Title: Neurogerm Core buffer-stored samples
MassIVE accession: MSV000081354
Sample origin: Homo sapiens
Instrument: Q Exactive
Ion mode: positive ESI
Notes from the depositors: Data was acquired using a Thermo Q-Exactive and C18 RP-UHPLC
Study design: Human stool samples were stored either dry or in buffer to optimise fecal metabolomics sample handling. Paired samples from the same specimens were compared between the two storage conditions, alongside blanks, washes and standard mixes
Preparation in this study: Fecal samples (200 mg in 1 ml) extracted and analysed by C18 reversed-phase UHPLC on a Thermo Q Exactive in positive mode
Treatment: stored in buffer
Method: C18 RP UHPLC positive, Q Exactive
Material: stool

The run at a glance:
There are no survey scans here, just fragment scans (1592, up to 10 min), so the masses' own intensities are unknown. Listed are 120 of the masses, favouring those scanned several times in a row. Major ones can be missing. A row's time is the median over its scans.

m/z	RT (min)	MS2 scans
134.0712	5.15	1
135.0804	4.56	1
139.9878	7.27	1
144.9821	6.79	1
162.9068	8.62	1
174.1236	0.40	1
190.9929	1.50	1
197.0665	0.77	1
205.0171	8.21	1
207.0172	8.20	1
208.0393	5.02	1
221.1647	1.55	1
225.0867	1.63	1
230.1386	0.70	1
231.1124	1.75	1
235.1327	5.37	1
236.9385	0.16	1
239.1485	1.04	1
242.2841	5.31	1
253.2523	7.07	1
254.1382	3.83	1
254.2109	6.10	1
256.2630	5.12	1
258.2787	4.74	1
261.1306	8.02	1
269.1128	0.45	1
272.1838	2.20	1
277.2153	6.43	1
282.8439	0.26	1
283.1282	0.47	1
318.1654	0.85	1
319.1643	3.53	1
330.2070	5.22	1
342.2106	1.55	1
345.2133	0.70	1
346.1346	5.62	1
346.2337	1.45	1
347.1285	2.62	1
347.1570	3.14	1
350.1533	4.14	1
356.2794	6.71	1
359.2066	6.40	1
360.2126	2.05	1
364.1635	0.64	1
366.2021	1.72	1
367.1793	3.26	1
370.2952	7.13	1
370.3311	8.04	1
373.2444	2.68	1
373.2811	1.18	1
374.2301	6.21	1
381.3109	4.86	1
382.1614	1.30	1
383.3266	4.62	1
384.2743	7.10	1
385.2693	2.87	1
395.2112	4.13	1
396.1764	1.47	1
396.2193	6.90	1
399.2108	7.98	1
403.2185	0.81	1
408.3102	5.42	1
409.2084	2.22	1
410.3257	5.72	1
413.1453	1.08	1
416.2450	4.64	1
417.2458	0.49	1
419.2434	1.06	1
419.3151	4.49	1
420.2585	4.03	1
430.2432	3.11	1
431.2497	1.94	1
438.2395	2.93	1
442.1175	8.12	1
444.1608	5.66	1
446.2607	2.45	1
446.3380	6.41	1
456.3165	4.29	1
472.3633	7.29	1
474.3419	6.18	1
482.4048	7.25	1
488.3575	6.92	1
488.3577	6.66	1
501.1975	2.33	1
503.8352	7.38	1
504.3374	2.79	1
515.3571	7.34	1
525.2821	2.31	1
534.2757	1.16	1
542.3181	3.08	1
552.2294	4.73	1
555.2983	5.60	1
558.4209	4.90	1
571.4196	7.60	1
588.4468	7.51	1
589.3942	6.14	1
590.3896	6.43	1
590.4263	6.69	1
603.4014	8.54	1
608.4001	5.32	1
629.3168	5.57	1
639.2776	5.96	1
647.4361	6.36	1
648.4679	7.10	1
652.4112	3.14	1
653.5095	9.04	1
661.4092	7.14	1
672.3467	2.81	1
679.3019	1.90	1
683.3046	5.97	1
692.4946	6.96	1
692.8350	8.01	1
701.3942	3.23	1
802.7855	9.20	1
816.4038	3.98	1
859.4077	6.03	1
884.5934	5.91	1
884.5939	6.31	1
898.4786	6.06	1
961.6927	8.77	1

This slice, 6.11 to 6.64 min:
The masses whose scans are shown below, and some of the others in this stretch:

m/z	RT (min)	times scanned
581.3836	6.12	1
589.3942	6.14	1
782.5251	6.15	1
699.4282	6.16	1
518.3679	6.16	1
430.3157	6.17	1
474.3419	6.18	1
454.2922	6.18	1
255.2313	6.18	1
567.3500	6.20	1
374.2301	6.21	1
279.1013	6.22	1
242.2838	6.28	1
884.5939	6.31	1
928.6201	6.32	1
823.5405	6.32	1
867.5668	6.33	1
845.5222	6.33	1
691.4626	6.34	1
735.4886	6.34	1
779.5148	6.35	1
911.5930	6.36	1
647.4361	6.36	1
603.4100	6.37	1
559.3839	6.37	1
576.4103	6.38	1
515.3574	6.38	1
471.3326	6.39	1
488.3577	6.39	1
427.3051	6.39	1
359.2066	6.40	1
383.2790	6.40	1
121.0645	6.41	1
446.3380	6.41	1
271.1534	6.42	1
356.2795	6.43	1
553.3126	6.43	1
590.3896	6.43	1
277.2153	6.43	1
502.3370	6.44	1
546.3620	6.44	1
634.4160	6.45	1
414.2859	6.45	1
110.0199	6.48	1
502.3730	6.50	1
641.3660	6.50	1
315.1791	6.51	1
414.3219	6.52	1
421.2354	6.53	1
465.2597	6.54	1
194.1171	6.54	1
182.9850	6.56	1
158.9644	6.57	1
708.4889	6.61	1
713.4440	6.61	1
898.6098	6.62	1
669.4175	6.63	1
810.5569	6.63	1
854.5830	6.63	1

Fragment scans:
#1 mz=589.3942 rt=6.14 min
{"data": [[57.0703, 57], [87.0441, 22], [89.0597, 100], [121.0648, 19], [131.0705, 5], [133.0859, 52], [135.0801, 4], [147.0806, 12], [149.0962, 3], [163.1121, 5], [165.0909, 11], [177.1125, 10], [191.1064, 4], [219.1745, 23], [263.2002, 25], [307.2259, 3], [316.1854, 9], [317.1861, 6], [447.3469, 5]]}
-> Likely formula C31H56O10 ([M+H]+, ion C31H57O10+).
Fragment ions:
- 447.3469: C28H47O4+
- 263.2002: C17H27O2+
- 219.1745: C15H23O+
- 177.1125: C8H17O4+
- 165.0909: C10H13O2+
- 163.1121: C11H15O+
- 147.0806: C10H11O+
- 135.0801: C9H11O+
- 133.0859: C6H13O3+
- 131.0705: C6H11O3+
- 121.0648: C8H9O+
- 89.0597: C4H9O2+
- 87.0441: C4H7O2+
- 57.0703: C4H9+

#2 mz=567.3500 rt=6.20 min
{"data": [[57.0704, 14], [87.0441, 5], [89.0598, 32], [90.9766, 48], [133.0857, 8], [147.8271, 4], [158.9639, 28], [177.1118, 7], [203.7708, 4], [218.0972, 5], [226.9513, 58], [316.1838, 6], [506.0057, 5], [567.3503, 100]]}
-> Composition C29H52NaO9+; not identified further. Another ion of the same compound would help confirm this.

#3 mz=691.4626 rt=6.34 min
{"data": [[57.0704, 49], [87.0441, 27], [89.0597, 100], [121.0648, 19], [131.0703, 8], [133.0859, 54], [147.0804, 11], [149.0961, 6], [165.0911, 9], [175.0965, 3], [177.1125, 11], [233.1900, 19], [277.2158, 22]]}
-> [M+H]+ of C36H66O12; best candidate, uncertain: Octoxynol-11, CC(C)(C)CC(C)(C)c1ccc(OCCOCCOCCOCCOCCOCCOCCOCCOCCOCCOCCO)cc1. Likely class: Benzene and substituted derivatives.
Possible structures for C36H66O12 [M+H]+ (probability):
- Octoxynol-11, CC(C)(C)CC(C)(C)c1ccc(OCCOCCOCCOCCOCCOCCOCCOCCOCCOCCOCCO)cc1: 0.53
- CCCCCCCCc1ccc(OCCOCCOCCOCCOCCOCCOCCOCCOCCOCCOCCO)cc1: 0.05
- not listed: 0.42
Fragment ions:
- 277.2158: C18H29O2+
- 233.1900: C16H25O+
- 177.1125: C8H17O4+
- 165.0911: C10H13O2+
- 149.0961: C10H13O+
- 147.0804: C10H11O+
- 133.0859: C6H13O3+
- 131.0703: C6H11O3+
- 121.0648: C8H9O+
- 89.0597: C4H9O2+
- 87.0441: C4H7O2+
- 57.0704: C4H9+

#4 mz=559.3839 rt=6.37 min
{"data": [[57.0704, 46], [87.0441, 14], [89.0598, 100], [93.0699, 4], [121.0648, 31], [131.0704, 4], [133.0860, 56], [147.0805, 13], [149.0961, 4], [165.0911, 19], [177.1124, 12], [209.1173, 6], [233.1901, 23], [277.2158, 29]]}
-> Likely Anapoe-X-114, CC(C)(C)CC(C)(C)c1ccc(OCCOCCOCCOCCOCCOCCOCCOCCO)cc1 (C30H54O9, [M+H]+). Likely class: Benzene and substituted derivatives.
Possible structures for C30H54O9 [M+H]+ (probability):
- Anapoe-X-114, CC(C)(C)CC(C)(C)c1ccc(OCCOCCOCCOCCOCCOCCOCCOCCO)cc1: 0.70
- not listed: 0.30
Fragment ions:
- 277.2158: C18H29O2+ (piece *CCOCCOc1ccc(C(C)(C)CC(C)(C)C)cc1)
- 233.1901: C16H25O+ (piece *CCOc1ccc(C(C)(C)CC(C)(C)C)cc1)
- 209.1173: C12H17O3+
- 177.1124: C8H17O4+ (piece *CCOCCOCCOCCO)
- 165.0911: C10H13O2+
- 149.0961: C10H13O+
- 147.0805: C10H11O+
- 133.0860: C6H13O3+ (piece *CCOCCOCCO)
- 121.0648: C8H9O+
- 89.0598: C4H9O2+ (piece *CCOCCO)
- 87.0441: C4H7O2+
- 57.0704: C4H9+ (piece *C(C)(C)C)

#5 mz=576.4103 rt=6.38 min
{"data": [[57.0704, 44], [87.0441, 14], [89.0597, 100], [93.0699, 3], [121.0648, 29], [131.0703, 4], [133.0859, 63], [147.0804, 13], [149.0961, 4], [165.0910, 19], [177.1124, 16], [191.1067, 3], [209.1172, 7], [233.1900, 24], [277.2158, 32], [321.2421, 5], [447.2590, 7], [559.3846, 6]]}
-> [M+NH4]+ of C30H54O9; best candidate, uncertain: Anapoe-X-114, CC(C)(C)CC(C)(C)c1ccc(OCCOCCOCCOCCOCCOCCOCCOCCO)cc1.
Possible structures for C30H54O9 [M+NH4]+ (probability):
- Anapoe-X-114, CC(C)(C)CC(C)(C)c1ccc(OCCOCCOCCOCCOCCOCCOCCOCCO)cc1: 0.54
- CCCCCCCCc1ccc(OCCOCCOCCOCCOCCOCCOCCOCCO)cc1: 0.11
- not listed: 0.35
Fragment ions:
- 559.3846: C30H55O9+ loss of NH3
- 447.2590: C22H39O9+
- 277.2158: C18H29O2+
- 233.1900: C16H25O+
- 209.1172: C12H17O3+
- 177.1124: C8H17O4+
- 165.0910: C10H13O2+
- 147.0804: C10H11O+
- 133.0859: C6H13O3+
- 131.0703: C6H11O3+
- 121.0648: C8H9O+
- 89.0597: C4H9O2+
- 87.0441: C4H7O2+
- 57.0704: C4H9+

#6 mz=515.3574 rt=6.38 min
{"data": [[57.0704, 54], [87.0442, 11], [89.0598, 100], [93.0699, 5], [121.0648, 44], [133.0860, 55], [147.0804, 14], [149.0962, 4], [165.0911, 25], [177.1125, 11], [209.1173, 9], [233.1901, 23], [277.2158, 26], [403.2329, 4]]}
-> Likely CC(C)(C)CC(C)(C)c1ccc(OCCOCCOCCOCCOCCOCCOCCO)cc1 (C28H50O8, [M+H]+). Likely class: Benzene and substituted derivatives.
Possible structures for C28H50O8 [M+H]+ (probability):
- CC(C)(C)CC(C)(C)c1ccc(OCCOCCOCCOCCOCCOCCOCCO)cc1: 0.72
- not listed: 0.28
Fragment ions:
- 403.2329: C20H35O8+ (piece *c1ccc(OCCOCCOCCOCCOCCOCCOCCO)cc1)
- 277.2158: C18H29O2+ (piece *CCOCCOc1ccc(C(C)(C)CC(C)(C)C)cc1)
- 233.1901: C16H25O+ (piece *CCOc1ccc(C(C)(C)CC(C)(C)C)cc1)
- 209.1173: C12H17O3+
- 165.0911: C10H13O2+
- 149.0962: C10H13O+
- 147.0804: C10H11O+
- 121.0648: C8H9O+
- 93.0699: C7H9+
- 87.0442: C4H7O2+
- 57.0704: C4H9+ (piece *C(C)(C)C)

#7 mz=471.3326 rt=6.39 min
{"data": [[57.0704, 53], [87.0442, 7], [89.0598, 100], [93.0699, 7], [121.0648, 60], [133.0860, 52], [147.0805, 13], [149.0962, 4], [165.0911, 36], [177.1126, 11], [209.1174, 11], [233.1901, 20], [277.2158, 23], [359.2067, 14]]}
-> [M+H]+ of C26H46O7; best candidate, uncertain: CC(C)(C)CC(C)(C)c1ccc(OCCOCCOCCOCCOCCOCCO)cc1. Likely class: Benzene and substituted derivatives.
Possible structures for C26H46O7 [M+H]+ (probability):
- CC(C)(C)CC(C)(C)c1ccc(OCCOCCOCCOCCOCCOCCO)cc1: 0.69
- not listed: 0.31
Fragment ions:
- 359.2067: C18H31O7+
- 277.2158: C18H29O2+
- 233.1901: C16H25O+
- 209.1174: C12H17O3+
- 165.0911: C10H13O2+
- 147.0805: C10H11O+
- 121.0648: C8H9O+
- 93.0699: C7H9+
- 87.0442: C4H7O2+
- 57.0704: C4H9+

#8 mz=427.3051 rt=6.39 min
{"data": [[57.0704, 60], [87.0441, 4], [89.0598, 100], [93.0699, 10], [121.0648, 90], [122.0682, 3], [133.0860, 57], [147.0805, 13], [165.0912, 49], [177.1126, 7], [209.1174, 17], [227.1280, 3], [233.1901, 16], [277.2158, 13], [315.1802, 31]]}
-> [M+H]+ of C24H42O6; best candidate, uncertain: CC(C)(C)CC(C)(C)c1ccc(OCCOCCOCCOCCOCCO)cc1. Likely class: Benzene and substituted derivatives.
Possible structures for C24H42O6 [M+H]+ (probability):
- CC(C)(C)CC(C)(C)c1ccc(OCCOCCOCCOCCOCCO)cc1: 0.70
- not listed: 0.30
Fragment ions:
- 315.1802: C16H27O6+
- 277.2158: C18H29O2+
- 233.1901: C16H25O+
- 209.1174: C12H17O3+
- 165.0912: C10H13O2+
- 147.0805: C10H11O+
- 121.0648: C8H9O+
- 93.0699: C7H9+
- 87.0441: C4H7O2+
- 57.0704: C4H9+

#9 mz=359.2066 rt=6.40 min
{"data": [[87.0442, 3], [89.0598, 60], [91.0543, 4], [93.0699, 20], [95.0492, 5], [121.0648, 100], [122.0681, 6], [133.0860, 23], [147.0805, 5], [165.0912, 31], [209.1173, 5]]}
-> [M+H]+ of C18H30O7; best candidate, uncertain: OCCOCCOCCOCCOCCOCCOc1ccccc1. Likely class: Phenol ethers.
Possible structures for C18H30O7 [M+H]+ (probability):
- OCCOCCOCCOCCOCCOCCOc1ccccc1: 0.68
- not listed: 0.32
Fragment ions:
- 209.1173: C12H17O3+
- 165.0912: C10H13O2+
- 147.0805: C10H11O+
- 133.0860: C6H13O3+
- 121.0648: C8H9O+
- 95.0492: C6H7O+
- 93.0699: C7H9+
- 91.0543: C7H7+
- 89.0598: C4H9O2+

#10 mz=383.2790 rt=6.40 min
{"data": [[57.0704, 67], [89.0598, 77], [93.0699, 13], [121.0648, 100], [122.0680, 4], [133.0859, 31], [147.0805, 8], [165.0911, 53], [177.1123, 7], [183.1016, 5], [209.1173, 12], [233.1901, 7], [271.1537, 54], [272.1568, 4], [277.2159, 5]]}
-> Likely Triton X-45(n=4), CC(C)(C)CC(C)(C)c1ccc(OCCOCCOCCOCCO)cc1 (C22H38O5, [M+H]+). Likely class: Benzene and substituted derivatives.
Possible structures for C22H38O5 [M+H]+ (probability):
- Triton X-45(n=4), CC(C)(C)CC(C)(C)c1ccc(OCCOCCOCCOCCO)cc1: 0.77
- not listed: 0.23
Fragment ions:
- 277.2159: C18H29O2+ (piece *CCOCCOc1ccc(C(C)(C)CC(C)(C)C)cc1)
- 271.1537: C14H23O5+ (piece *c1ccc(OCCOCCOCCOCCO)cc1)
- 233.1901: C16H25O+ (piece *CCOc1ccc(C(C)(C)CC(C)(C)C)cc1)
- 209.1173: C12H17O3+
- 183.1016: C10H15O3+
- 165.0911: C10H13O2+
- 147.0805: C10H11O+
- 121.0648: C8H9O+
- 93.0699: C7H9+
- 57.0704: C4H9+ (piece *C(C)(C)C)

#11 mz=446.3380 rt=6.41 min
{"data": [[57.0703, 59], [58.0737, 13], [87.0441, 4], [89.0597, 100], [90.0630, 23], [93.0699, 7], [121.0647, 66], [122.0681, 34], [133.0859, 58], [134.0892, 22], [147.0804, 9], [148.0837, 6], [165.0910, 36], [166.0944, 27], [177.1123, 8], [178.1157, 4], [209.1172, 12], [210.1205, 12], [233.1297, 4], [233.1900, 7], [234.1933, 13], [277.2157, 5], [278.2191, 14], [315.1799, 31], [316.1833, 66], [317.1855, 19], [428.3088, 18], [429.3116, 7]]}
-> Likely CC(C)(C)CC(C)(C)c1ccc(OCCOCCOCCOCCOCCO)cc1 (C24H42O6, [M+NH4]+). Likely class: Benzene and substituted derivatives. What was isolated is the M+2 isotope of that ion.

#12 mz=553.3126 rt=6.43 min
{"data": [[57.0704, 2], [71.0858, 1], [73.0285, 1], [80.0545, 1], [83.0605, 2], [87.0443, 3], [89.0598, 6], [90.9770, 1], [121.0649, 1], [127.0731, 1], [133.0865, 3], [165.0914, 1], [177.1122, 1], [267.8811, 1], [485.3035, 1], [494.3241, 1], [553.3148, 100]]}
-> Elutes with scan 6, and the two masses fit one molecule, C28H50O8, as [M+H]+ there and [M+K]+ here. [M+K]+ of C28H50O8; best candidate, uncertain: CC(C)(C)CC(C)(C)c1ccc(OCCOCCOCCOCCOCCOCCOCCO)cc1. Likely class: Benzene and substituted derivatives. Another ion of the same compound would help confirm this.
Fragment ions:
- 553.3148: C28H50KO8+ precursor
- 165.0914: C10H13O2+
- 121.0649: C8H9O+
- 87.0443: C4H7O2+
- 73.0285: C3H5O2+
- 71.0858: C5H11+
- 57.0704: C4H9+

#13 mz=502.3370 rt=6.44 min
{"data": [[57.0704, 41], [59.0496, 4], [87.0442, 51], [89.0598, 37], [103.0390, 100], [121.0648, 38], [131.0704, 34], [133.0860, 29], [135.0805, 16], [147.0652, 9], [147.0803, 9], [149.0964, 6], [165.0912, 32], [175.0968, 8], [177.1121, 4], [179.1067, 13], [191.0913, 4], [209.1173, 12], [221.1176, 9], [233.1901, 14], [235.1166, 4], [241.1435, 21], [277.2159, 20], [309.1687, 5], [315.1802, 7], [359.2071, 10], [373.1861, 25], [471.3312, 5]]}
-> [M+NH4]+ of C26H44O8; best candidate, uncertain: CC(C)(C)CC(C)(C)c1ccc(OCCOCCOCCOCCOCCOCC(=O)O)cc1.
Possible structures for C26H44O8 [M+NH4]+ (probability):
- CC(C)(C)CC(C)(C)c1ccc(OCCOCCOCCOCCOCCOCC(=O)O)cc1: 0.58
- CCCCCCCCc1ccc(OCCOCCOCCOCCOCCOCC(=O)O)cc1: 0.12
- CCCCCC(C)(C)c1ccc(OCCOCCOCCOCCOCCOCC(=O)O)cc1: 0.03
- not listed: 0.27
Fragment ions:
- 373.1861: C18H29O8+
- 359.2071: C18H31O7+
- 315.1802: C16H27O6+
- 277.2159: C18H29O2+
- 241.1435: C13H21O4+
- 235.1166: C10H19O6+
- 233.1901: C16H25O+
- 221.1176: C13H17O3+
- 209.1173: C12H17O3+
- 191.0913: C8H15O5+
- 179.1067: C11H15O2+
- 177.1121: C8H17O4+
- 175.0968: C8H15O4+
- 165.0912: C10H13O2+
- 149.0964: C10H13O+
- 147.0803: C10H11O+
- 147.0652: C6H11O4+
- 135.0805: C9H11O+
- 133.0860: C6H13O3+
- 131.0704: C6H11O3+
- 121.0648: C8H9O+
- 103.0390: C4H7O3+
- 89.0598: C4H9O2+
- 87.0442: C4H7O2+
- 59.0496: C3H7O+
- 57.0704: C4H9+

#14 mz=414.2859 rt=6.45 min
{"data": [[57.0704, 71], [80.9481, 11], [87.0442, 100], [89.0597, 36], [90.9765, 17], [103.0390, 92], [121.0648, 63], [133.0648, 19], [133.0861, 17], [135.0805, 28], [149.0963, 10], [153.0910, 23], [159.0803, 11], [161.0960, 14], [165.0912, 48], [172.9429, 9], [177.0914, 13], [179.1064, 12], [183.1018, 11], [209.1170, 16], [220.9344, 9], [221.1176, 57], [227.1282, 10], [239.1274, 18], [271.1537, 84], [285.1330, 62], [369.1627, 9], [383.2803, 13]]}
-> Likely formula C22H36O6 ([M+NH4]+, ion C22H40NO6+).
Fragment ions:
- 285.1330: C14H21O6+
- 271.1537: C14H23O5+
- 239.1274: C13H19O4+
- 227.1282: C12H19O4+
- 221.1176: C13H17O3+
- 209.1170: C12H17O3+
- 183.1018: C10H15O3+
- 179.1064: C11H15O2+
- 177.0914: C11H13O2+
- 165.0912: C10H13O2+
- 161.0960: C11H13O+
- 159.0803: C11H11O+
- 153.0910: C9H13O2+
- 149.0963: C10H13O+
- 135.0805: C9H11O+
- 133.0648: C9H9O+
- 121.0648: C8H9O+
- 103.0390: C4H7O3+
- 87.0442: C4H7O2+
- 57.0704: C4H9+

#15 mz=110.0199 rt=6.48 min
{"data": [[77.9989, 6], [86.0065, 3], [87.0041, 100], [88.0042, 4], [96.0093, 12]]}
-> Reads as inorganic or metal-containing ion. This scan alone may not settle the call.

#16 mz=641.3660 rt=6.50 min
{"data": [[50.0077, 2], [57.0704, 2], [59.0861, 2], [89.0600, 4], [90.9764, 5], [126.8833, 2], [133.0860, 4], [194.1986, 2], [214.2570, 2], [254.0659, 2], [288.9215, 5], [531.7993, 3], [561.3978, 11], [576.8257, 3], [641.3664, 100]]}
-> Composition C32H58KO10+; not identified further. Another ion of the same compound would help confirm this.

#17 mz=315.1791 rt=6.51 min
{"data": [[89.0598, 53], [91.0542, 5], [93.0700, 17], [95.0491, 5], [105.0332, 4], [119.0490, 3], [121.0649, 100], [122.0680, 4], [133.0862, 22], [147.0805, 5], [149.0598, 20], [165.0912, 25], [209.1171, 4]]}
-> Likely 2-[2-[2-[2-(2-phenoxyethoxy)ethoxy]ethoxy]ethoxy]ethanol, OCCOCCOCCOCCOCCOc1ccccc1 (C16H26O6, [M+H]+). Likely class: Phenol ethers.
Possible structures for C16H26O6 [M+H]+ (probability):
- 2-[2-[2-[2-(2-phenoxyethoxy)ethoxy]ethoxy]ethoxy]ethanol, OCCOCCOCCOCCOCCOc1ccccc1: 0.72
- not listed: 0.28
Fragment ions:
- 165.0912: C10H13O2+ (piece *CCOCCOc1ccccc1)
- 149.0598: C9H9O2+
- 147.0805: C10H11O+
- 133.0862: C6H13O3+ (piece *CCOCCOCCO)
- 121.0649: C8H9O+ (piece *CCOc1ccccc1)
- 95.0491: C6H7O+ (piece *Oc1ccccc1)
- 93.0700: C7H9+
- 91.0542: C7H7+
- 89.0598: C4H9O2+ (piece *CCOCCO)

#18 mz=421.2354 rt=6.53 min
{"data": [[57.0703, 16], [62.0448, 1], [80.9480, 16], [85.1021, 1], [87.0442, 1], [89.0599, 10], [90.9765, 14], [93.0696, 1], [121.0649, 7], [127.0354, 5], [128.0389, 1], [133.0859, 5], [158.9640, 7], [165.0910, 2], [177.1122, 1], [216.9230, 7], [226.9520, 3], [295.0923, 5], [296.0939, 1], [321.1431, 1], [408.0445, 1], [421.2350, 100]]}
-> By mass alone: 133.0859 C6H13O3+, 121.0649 C8H9O+, 93.0696 C7H9+, 89.0599 C4H9O2+, 87.0442 C4H7O2+, 57.0703 C4H9+.

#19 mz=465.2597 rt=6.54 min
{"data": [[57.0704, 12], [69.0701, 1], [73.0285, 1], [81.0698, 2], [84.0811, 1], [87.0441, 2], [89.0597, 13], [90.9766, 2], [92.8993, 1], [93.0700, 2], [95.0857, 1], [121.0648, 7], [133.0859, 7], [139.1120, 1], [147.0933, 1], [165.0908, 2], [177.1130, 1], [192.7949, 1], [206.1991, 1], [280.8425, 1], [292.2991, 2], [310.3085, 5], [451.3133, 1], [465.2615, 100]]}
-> Ion formula probably C24H42KO6+. Another ion of the same compound would help confirm this.
Fragment ions:
- 465.2615: C24H42KO6+ precursor
- 165.0908: C10H13O2+
- 139.1120: C9H15O+
- 121.0648: C8H9O+
- 95.0857: C7H11+
- 93.0700: C7H9+
- 87.0441: C4H7O2+
- 81.0698: C6H9+
- 73.0285: C3H5O2+
- 69.0701: C5H9+
- 57.0704: C4H9+

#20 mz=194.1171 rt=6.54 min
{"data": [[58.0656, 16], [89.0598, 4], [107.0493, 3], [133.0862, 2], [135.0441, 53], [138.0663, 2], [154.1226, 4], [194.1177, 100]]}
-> [M]+ of C11H16NO2; best candidate, uncertain: (4-carboxyphenyl)methyl-trimethylazanium, C[N+](C)(C)Cc1ccc(C(=O)O)cc1.
Possible structures for C11H16NO2 [M]+ (probability):
- (4-carboxyphenyl)methyl-trimethylazanium, C[N+](C)(C)Cc1ccc(C(=O)O)cc1: 0.57
- (3-carboxyphenyl)methyl-trimethylazanium, C[N+](C)(C)Cc1cccc(C(=O)O)c1: 0.06
- not listed: 0.37
Fragment ions:
- 194.1177: C11H16NO2+ precursor
- 135.0441: C8H7O2+ loss of C3H9N
- 107.0493: C7H7O+ loss of C4H9NO
- 58.0656: C3H8N+

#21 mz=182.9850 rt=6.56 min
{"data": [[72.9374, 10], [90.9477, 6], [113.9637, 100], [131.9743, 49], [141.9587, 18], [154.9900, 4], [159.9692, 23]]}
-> Reads as inorganic or metal-containing ion.

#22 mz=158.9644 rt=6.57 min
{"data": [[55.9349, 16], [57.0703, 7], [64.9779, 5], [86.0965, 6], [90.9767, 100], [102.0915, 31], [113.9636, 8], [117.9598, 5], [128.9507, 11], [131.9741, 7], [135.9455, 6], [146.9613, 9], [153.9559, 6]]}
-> Reads as salt cluster ion.

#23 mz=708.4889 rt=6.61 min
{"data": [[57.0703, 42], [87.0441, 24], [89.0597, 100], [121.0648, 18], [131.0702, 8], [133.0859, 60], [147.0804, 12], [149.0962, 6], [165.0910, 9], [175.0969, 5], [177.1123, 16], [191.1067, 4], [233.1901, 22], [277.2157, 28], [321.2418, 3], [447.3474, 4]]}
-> Likely Octoxynol-11, CC(C)(C)CC(C)(C)c1ccc(OCCOCCOCCOCCOCCOCCOCCOCCOCCOCCOCCO)cc1 (C36H66O12, [M+NH4]+). Likely class: Benzene and substituted derivatives.
Possible structures for C36H66O12 [M+NH4]+ (probability):
- Octoxynol-11, CC(C)(C)CC(C)(C)c1ccc(OCCOCCOCCOCCOCCOCCOCCOCCOCCOCCOCCO)cc1: 0.75
- CCCCCCCCc1ccc(OCCOCCOCCOCCOCCOCCOCCOCCOCCOCCOCCO)cc1: 0.03
- not listed: 0.22
Fragment ions:
- 277.2157: C18H29O2+ (piece *CCOCCOc1ccc(C(C)(C)CC(C)(C)C)cc1)
- 233.1901: C16H25O+ (piece *CCOc1ccc(C(C)(C)CC(C)(C)C)cc1)
- 177.1123: C8H17O4+ (piece *CCOCCOCCOCCO)
- 175.0969: C8H15O4+
- 165.0910: C10H13O2+
- 149.0962: C10H13O+
- 147.0804: C10H11O+
- 133.0859: C6H13O3+ (piece *CCOCCOCCO)
- 131.0702: C6H11O3+
- 121.0648: C8H9O+
- 89.0597: C4H9O2+ (piece *CCOCCO)
- 87.0441: C4H7O2+
- 57.0703: C4H9+ (piece *C(C)(C)C)

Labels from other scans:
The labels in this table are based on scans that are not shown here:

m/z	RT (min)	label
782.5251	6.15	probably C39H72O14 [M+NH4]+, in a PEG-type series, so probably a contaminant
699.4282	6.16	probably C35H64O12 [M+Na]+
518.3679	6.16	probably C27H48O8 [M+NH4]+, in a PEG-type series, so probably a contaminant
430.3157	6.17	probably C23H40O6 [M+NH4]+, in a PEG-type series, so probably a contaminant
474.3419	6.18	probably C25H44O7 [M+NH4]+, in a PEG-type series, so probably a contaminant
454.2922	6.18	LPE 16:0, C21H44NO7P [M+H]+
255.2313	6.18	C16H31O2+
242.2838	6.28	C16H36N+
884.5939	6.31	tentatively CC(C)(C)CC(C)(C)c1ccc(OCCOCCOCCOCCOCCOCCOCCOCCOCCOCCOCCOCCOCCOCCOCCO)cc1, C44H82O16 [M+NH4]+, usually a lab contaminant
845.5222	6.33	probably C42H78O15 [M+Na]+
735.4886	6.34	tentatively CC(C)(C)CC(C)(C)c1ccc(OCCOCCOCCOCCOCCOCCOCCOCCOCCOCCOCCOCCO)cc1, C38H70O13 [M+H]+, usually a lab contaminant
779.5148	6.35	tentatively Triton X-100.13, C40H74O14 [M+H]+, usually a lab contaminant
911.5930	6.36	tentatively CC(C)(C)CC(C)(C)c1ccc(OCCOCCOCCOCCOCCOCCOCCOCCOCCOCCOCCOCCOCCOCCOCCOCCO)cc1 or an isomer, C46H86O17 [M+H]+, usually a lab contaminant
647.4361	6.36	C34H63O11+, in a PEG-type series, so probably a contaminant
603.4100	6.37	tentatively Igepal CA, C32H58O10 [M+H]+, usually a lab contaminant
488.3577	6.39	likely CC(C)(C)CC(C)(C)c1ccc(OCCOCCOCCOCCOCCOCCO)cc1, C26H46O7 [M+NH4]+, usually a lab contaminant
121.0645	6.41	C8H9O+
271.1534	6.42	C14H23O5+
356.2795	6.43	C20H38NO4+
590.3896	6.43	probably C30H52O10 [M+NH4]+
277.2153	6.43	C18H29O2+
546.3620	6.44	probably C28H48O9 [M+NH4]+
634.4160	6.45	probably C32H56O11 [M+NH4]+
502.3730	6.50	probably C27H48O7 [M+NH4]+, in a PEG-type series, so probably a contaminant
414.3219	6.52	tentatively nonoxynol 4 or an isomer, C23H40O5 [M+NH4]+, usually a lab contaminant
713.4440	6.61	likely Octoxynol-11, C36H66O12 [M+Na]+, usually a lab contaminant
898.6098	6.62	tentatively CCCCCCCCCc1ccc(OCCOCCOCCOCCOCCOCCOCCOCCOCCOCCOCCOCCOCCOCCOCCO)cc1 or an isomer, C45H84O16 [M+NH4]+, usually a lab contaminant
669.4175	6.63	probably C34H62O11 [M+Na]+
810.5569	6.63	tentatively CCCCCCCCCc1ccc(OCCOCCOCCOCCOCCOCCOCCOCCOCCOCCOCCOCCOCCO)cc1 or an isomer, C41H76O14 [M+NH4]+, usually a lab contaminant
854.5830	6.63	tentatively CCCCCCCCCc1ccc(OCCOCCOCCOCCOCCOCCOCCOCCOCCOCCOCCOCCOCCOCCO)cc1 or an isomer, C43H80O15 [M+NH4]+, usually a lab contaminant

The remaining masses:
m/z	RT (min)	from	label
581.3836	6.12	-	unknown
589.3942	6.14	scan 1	probably C31H56O10 [M+H]+
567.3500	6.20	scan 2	probably C29H52NaO9+
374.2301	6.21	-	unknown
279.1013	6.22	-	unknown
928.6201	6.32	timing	probably [M+NH4]+ of the molecule that gives 911.5930 (C46H86O17), usually a lab contaminant
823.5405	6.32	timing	probably [M+H]+ of the molecule that gives 845.5222 (C42H78O15)
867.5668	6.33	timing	probably [M+H]+ of the molecule that gives 884.5939 (C44H82O16), usually a lab contaminant
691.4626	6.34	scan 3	tentatively Octoxynol-11, C36H66O12 [M+H]+, usually a lab contaminant
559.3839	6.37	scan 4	likely Anapoe-X-114, C30H54O9 [M+H]+, usually a lab contaminant
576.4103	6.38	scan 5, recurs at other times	tentatively Anapoe-X-114, C30H54O9 [M+NH4]+, usually a lab contaminant (perhaps background, or a peak's tail)
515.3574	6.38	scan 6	likely CC(C)(C)CC(C)(C)c1ccc(OCCOCCOCCOCCOCCOCCOCCO)cc1, C28H50O8 [M+H]+, usually a lab contaminant
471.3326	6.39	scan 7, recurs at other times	tentatively CC(C)(C)CC(C)(C)c1ccc(OCCOCCOCCOCCOCCOCCO)cc1, C26H46O7 [M+H]+, usually a lab contaminant (perhaps background, or a peak's tail)
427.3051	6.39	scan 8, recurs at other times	tentatively CC(C)(C)CC(C)(C)c1ccc(OCCOCCOCCOCCOCCO)cc1, C24H42O6 [M+H]+, usually a lab contaminant (perhaps background, or a peak's tail)
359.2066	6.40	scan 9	tentatively OCCOCCOCCOCCOCCOCCOc1ccccc1, C18H30O7 [M+H]+, usually a lab contaminant
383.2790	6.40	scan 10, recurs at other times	likely Triton X-45(n=4), C22H38O5 [M+H]+, usually a lab contaminant (perhaps background, or a peak's tail)
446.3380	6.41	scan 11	perhaps an isotope peak of C24H46NO6+
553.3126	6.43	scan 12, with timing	probably [M+K]+ of the molecule that gives 515.3574 (C28H50O8), usually a lab contaminant
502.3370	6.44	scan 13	tentatively CC(C)(C)CC(C)(C)c1ccc(OCCOCCOCCOCCOCCOCC(=O)O)cc1, C26H44O8 [M+NH4]+, usually a lab contaminant
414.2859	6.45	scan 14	probably C22H36O6 [M+NH4]+
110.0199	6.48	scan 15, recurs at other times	probably an inorganic or metal-containing ion (perhaps background, or a peak's tail)
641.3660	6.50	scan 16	probably C32H58KO10+
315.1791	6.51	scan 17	likely 2-[2-[2-[2-(2-phenoxyethoxy)ethoxy]ethoxy]ethoxy]ethanol, C16H26O6 [M+H]+, usually a lab contaminant
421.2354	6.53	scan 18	unknown
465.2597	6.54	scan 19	tentatively C24H42KO6+
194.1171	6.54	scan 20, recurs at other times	tentatively (4-carboxyphenyl)methyl-trimethylazanium, C11H16NO2 [M]+, usually a lab contaminant (perhaps background, or a peak's tail)
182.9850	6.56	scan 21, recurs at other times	probably an inorganic or metal-containing ion (perhaps background, or a peak's tail)
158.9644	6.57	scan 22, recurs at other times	probably a salt cluster ion (perhaps background, or a peak's tail)
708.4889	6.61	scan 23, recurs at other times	likely Octoxynol-11, C36H66O12 [M+NH4]+, usually a lab contaminant (perhaps background, or a peak's tail)

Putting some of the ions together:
- At 6.31 min, 2 masses probably come from one molecule, tentatively CC(C)(C)CC(C)(C)c1ccc(OCCOCCOCCOCCOCCOCCOCCOCCOCCOCCOCCOCCOCCOCCOCCO)cc1 (C44H82O16), usually a lab contaminant: 884.5939 [M+NH4]+ and 867.5668 [M+H]+.
- At 6.33 min, 2 masses probably come from one molecule, C42H78O15: 845.5222 [M+Na]+ and 823.5405 [M+H]+.
- At 6.36 min, 2 masses probably come from one molecule, tentatively CC(C)(C)CC(C)(C)c1ccc(OCCOCCOCCOCCOCCOCCOCCOCCOCCOCCOCCOCCOCCOCCOCCOCCO)cc1 or an isomer (C46H86O17), usually a lab contaminant: 911.5930 [M+H]+ and 928.6201 [M+NH4]+.
- At 6.38 min, 2 masses probably come from one molecule, likely CC(C)(C)CC(C)(C)c1ccc(OCCOCCOCCOCCOCCOCCOCCO)cc1 (C28H50O8), usually a lab contaminant: 515.3574 [M+H]+ and 553.3126 [M+K]+.